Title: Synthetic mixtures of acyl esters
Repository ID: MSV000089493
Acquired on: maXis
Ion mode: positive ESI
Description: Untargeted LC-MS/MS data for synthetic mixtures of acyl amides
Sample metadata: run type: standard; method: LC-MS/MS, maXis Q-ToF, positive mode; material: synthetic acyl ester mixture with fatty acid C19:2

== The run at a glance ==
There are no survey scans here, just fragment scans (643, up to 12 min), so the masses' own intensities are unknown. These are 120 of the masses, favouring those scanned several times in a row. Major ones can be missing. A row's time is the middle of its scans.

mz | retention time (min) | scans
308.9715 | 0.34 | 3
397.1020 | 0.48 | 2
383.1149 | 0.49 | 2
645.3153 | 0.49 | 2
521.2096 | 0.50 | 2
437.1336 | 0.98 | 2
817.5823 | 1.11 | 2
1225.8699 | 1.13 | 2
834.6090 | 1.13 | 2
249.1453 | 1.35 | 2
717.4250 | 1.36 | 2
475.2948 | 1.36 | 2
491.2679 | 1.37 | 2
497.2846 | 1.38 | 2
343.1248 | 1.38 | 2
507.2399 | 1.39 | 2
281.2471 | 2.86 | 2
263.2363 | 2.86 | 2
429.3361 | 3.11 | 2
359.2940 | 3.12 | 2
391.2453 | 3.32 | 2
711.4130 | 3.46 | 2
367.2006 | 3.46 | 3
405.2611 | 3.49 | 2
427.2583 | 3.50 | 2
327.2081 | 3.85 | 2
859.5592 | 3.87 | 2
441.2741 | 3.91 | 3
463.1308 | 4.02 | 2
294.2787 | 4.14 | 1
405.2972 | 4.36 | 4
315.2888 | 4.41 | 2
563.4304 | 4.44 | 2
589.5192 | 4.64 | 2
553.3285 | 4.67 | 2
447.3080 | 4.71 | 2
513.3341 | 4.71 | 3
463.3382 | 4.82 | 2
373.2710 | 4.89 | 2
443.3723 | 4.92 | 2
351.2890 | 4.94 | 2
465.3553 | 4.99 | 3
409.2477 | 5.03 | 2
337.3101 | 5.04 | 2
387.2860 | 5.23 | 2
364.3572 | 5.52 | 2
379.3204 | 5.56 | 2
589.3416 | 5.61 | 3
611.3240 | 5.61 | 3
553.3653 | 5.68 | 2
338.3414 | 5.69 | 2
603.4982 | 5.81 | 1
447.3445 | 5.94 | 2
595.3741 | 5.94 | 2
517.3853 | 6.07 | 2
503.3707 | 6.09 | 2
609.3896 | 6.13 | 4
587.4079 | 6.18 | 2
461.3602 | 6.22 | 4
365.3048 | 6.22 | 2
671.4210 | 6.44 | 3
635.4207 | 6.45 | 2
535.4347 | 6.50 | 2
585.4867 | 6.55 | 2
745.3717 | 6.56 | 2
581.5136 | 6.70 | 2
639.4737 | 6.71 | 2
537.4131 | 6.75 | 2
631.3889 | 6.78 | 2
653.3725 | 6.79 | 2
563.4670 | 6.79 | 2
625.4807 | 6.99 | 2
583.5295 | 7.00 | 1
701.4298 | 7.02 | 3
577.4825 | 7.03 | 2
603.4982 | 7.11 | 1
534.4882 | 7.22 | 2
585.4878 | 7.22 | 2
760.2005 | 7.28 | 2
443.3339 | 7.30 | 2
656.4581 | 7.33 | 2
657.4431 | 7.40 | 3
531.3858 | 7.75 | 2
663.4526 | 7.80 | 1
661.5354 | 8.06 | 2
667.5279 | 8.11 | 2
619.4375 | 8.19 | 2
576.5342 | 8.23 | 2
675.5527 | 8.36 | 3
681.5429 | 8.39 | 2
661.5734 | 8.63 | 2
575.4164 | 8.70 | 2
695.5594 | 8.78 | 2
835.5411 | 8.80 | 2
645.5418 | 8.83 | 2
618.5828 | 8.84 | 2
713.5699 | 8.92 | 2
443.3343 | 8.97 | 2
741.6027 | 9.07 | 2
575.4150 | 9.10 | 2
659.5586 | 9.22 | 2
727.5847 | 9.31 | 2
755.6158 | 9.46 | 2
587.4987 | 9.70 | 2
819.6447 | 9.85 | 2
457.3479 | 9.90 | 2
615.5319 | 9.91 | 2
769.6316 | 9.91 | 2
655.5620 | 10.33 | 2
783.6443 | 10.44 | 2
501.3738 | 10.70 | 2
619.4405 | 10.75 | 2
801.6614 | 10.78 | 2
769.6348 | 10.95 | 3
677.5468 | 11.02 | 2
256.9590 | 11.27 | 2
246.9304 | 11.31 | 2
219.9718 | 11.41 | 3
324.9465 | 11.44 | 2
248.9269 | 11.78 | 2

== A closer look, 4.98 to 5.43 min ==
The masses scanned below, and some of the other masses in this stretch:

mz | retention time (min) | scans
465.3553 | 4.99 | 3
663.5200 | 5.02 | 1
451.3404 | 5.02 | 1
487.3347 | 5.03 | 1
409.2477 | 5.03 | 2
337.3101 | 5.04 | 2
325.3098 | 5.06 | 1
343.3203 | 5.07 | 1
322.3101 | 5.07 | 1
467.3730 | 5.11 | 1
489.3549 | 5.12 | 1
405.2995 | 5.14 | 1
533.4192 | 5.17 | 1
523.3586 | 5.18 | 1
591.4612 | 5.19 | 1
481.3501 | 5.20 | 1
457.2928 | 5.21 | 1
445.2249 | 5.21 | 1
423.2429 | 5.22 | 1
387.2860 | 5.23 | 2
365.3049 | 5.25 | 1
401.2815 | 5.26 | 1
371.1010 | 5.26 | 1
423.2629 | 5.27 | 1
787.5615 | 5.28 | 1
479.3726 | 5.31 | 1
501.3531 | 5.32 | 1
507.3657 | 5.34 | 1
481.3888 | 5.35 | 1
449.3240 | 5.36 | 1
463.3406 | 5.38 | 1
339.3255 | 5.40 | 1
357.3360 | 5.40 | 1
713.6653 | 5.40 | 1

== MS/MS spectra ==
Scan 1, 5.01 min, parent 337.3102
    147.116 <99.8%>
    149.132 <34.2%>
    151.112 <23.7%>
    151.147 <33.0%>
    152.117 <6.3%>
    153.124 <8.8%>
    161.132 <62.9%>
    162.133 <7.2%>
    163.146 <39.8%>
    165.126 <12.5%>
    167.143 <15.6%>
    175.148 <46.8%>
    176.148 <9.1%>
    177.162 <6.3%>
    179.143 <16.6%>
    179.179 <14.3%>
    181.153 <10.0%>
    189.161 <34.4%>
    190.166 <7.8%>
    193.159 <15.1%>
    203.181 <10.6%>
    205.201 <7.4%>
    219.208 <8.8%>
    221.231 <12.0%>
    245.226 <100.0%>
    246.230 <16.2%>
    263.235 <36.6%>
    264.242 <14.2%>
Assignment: Composition C22H41O2+; not identified further. Likely class: Fatty Acyls.

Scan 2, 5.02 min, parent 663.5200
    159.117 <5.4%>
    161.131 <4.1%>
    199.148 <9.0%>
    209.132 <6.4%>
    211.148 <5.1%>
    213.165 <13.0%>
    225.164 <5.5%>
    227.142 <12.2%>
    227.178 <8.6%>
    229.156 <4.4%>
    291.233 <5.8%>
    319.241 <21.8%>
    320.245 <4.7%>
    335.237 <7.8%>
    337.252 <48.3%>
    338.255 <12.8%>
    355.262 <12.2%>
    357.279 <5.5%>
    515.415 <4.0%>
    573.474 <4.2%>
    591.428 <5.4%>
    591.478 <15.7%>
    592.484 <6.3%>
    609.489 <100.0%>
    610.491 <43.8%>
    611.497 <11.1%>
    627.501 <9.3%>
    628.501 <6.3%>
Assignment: C40H71O7+; most likely C40H70O7 as [M+H]+. No structure assigned.

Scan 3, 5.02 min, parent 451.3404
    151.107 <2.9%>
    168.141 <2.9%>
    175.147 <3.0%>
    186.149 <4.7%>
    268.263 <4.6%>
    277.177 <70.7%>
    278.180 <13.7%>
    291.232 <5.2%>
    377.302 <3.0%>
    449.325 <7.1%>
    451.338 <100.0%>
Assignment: Ion formula probably C27H47O5+. This scan alone may not settle the call.

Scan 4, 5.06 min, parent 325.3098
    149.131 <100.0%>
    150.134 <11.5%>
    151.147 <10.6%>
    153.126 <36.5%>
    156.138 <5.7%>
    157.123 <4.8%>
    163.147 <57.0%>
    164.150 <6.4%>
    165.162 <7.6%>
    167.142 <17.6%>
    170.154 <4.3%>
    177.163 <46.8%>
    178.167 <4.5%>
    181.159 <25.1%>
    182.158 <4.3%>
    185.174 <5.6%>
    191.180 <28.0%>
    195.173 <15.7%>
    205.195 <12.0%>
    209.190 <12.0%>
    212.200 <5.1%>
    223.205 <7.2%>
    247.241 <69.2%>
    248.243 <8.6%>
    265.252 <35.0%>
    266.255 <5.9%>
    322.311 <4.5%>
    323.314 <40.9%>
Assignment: C21H41O2+; most likely C21H40O2 as [M+H]+. No structure assigned. Likely class: Fatty Acyls.

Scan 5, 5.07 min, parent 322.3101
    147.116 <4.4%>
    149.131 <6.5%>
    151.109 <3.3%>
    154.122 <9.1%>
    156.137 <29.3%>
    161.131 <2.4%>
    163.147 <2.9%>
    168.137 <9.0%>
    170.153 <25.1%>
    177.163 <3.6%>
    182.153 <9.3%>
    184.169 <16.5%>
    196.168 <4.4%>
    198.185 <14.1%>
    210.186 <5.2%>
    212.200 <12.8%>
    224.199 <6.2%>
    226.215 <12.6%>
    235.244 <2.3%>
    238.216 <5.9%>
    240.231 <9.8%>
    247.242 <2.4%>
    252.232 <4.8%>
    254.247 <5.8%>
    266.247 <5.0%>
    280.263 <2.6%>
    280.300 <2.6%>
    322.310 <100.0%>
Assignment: Neutral losses: C4H8 to 266.247, C5H8 to 254.247. C21H40NO+; most likely C21H39NO as [M+H]+. No structure assigned.

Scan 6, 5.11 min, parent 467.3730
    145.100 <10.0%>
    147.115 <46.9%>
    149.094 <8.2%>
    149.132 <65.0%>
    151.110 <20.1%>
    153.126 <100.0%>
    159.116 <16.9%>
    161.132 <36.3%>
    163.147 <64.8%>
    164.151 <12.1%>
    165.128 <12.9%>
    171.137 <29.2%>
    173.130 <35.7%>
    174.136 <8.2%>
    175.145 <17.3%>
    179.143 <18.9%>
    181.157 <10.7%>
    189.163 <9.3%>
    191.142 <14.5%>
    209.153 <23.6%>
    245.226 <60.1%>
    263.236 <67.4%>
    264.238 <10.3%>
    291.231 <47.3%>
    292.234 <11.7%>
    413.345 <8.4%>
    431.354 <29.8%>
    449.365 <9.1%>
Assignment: C28H51O5+; most likely C28H50O5 as [M+H]+. No structure assigned.

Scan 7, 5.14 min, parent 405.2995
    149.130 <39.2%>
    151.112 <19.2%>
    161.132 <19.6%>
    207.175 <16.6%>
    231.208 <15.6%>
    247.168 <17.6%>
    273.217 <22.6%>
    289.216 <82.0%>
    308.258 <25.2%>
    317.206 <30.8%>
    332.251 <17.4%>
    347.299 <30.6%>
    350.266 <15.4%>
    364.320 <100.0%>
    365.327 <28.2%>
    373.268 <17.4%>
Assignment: Ion formula probably C25H41O4+. This ion alone may not settle the call. Much of the strong signal is not assigned to this ion.

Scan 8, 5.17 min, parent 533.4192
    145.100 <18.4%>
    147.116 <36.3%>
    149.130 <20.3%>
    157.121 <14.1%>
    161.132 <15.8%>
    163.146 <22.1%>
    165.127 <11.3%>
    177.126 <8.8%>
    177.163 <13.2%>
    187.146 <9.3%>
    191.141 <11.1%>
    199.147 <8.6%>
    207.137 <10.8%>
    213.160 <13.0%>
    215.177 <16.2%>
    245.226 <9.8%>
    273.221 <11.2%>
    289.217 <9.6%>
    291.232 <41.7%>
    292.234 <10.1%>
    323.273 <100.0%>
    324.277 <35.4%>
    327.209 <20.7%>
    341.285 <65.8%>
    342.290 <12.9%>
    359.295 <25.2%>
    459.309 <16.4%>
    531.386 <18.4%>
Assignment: Ion formula probably C33H57O5+.

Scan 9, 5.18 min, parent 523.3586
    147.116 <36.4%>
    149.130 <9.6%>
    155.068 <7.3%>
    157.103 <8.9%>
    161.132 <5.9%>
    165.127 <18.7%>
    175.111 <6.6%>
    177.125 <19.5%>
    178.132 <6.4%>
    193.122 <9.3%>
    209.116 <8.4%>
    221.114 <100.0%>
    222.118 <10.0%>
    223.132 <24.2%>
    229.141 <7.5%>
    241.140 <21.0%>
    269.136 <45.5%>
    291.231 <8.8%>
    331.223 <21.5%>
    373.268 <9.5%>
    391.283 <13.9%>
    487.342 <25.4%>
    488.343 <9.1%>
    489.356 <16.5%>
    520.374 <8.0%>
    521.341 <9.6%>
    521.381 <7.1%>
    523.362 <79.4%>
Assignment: By mass alone: 165.127 C11H17O+, 147.116 C11H15+. No confident formula. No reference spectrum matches.

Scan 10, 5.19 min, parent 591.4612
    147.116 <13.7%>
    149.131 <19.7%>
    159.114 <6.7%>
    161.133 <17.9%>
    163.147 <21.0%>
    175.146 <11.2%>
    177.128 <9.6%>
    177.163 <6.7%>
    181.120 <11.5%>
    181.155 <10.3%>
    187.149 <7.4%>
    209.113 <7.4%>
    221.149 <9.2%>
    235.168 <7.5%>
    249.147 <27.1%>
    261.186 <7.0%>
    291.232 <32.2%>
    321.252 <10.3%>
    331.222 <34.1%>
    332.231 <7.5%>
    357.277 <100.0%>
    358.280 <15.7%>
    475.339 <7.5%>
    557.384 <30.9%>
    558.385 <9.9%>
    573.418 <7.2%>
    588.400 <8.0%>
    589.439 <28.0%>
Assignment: Composition C36H63O6+; not identified further.

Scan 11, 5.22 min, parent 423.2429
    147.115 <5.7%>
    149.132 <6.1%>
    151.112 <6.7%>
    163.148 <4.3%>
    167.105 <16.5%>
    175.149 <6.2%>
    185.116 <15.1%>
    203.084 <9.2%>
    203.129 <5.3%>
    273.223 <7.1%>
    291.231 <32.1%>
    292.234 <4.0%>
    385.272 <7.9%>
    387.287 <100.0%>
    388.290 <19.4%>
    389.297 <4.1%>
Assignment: By mass alone: 147.115 C11H15+. No confident formula. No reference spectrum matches.

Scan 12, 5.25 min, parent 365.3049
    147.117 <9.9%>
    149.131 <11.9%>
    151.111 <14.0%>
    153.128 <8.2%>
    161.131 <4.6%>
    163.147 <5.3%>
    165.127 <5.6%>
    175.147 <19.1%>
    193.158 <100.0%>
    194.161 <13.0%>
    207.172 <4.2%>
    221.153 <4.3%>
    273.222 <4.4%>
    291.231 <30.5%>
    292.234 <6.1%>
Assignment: C23H41O3+; most likely C23H40O3 as [M+H]+. No structure assigned.

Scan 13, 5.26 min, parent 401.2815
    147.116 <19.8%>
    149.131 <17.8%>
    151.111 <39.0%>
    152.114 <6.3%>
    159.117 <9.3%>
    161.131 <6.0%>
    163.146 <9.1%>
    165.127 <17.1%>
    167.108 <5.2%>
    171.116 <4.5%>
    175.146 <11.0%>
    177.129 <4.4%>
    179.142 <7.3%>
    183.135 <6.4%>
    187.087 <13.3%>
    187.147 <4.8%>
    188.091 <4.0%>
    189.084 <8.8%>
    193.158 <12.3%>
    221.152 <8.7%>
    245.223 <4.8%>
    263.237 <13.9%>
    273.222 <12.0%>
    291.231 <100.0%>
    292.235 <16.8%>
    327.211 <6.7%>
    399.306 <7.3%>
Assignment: By mass alone: 165.127 C11H17O+, 151.111 C10H15O+, 147.116 C11H15+. No confident formula. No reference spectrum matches.

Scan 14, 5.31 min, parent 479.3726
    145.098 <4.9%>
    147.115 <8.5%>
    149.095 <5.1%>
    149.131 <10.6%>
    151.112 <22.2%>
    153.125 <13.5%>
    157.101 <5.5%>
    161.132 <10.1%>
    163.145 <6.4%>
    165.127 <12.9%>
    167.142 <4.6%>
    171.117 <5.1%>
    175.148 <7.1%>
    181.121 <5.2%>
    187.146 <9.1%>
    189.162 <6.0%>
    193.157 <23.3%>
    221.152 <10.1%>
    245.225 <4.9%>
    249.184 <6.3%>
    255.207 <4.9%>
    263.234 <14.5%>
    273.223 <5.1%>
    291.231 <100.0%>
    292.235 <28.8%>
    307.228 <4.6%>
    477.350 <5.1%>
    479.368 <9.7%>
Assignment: Ion formula probably C29H51O5+.

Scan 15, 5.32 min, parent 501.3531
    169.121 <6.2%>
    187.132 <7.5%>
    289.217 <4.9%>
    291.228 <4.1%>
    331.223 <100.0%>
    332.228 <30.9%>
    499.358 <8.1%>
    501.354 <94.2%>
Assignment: Ion formula probably C29H50NaO5+. This ion alone may not settle the call.

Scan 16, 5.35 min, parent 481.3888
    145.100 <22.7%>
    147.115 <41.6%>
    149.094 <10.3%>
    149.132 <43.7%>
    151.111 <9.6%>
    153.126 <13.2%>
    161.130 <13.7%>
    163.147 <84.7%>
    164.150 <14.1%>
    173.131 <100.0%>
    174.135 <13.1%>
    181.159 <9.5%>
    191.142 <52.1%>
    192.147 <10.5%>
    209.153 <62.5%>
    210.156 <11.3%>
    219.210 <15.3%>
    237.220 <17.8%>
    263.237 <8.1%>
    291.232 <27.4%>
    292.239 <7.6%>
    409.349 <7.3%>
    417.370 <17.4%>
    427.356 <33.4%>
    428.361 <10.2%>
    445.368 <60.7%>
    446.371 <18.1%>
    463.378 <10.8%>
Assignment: C29H53O5+; most likely C29H52O5 as [M+H]+. No structure assigned.

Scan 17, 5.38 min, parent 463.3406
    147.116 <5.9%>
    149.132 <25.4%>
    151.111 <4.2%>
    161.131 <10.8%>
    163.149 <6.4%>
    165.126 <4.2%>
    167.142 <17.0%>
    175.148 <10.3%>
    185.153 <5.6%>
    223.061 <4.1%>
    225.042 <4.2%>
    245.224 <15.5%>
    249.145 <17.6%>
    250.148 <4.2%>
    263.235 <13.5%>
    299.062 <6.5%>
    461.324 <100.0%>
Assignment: By mass alone: 167.142 C11H19O+, 161.131 C12H17+, 147.116 C11H15+. Ranked ion formulas (unconfirmed): C28H47O5+ 0.41. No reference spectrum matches.

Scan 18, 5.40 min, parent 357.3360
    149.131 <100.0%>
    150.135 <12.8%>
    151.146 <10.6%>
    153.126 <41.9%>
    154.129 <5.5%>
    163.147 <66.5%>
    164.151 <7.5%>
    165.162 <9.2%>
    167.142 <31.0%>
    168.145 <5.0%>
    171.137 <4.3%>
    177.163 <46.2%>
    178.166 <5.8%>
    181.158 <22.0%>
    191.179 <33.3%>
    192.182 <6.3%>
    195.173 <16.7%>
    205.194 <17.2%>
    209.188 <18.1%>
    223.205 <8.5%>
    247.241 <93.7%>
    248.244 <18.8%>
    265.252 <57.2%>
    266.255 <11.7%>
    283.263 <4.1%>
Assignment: C22H45O3+; most likely C22H44O3 as [M+H]+. No structure assigned. Likely class: Fatty Acyls.

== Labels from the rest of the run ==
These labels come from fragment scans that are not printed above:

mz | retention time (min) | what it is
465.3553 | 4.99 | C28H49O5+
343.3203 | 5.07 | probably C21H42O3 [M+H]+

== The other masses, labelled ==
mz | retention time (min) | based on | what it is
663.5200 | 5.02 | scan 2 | probably C40H70O7 [M+H]+
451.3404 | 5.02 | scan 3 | tentatively C27H47O5+
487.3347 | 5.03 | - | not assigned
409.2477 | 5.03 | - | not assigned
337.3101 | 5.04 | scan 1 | C22H41O2+
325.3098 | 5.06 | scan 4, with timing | probably [M+H-H2O]+ of the molecule that gives 343.3203 (C21H42O3)
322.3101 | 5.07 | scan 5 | probably C21H39NO [M+H]+
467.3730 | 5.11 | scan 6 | probably C28H50O5 [M+H]+
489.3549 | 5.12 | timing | probably [M+Na]+ of the molecule that gives 467.3730 (C28H50O5)
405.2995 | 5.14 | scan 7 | tentatively C25H41O4+ (the spectrum may be mixed)
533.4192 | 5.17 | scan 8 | tentatively C33H57O5+
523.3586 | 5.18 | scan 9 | not assigned
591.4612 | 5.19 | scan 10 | probably C36H63O6+
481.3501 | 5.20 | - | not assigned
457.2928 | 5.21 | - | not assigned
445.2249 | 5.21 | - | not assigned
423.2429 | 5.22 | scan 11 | not assigned
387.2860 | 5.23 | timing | probably [M+Na]+ of the molecule that gives 365.3049 (C23H40O3)
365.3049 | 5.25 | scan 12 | probably C23H40O3 [M+H]+
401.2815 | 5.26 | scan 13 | not assigned
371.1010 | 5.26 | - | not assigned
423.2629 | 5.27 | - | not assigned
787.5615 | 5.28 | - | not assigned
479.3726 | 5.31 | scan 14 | tentatively C29H51O5+
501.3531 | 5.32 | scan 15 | tentatively C29H50NaO5+
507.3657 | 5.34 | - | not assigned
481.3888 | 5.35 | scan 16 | probably C29H52O5 [M+H]+
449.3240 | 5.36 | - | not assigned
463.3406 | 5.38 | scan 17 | not assigned
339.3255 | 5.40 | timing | probably [M+H-H2O]+ of the molecule that gives 357.3360 (C22H44O3)
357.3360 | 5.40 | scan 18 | probably C22H44O3 [M+H]+
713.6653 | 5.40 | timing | probably [2M+H]+ of the molecule that gives 357.3360 (C22H44O3)

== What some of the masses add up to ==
- At 5.07 min, 2 masses probably come from one molecule, C21H42O3: 343.3203 [M+H]+ and 325.3098 [M+H-H2O]+.
- At 5.11 min, 2 masses probably come from one molecule, C28H50O5: 467.3730 [M+H]+ and 489.3549 [M+Na]+.
- At 5.25 min, 2 masses probably come from one molecule, C23H40O3: 365.3049 [M+H]+ and 387.2860 [M+Na]+.
- At 5.40 min, 3 masses probably come from one molecule, C22H44O3: 357.3360 [M+H]+, 339.3255 [M+H-H2O]+ and 713.6653 [2M+H]+.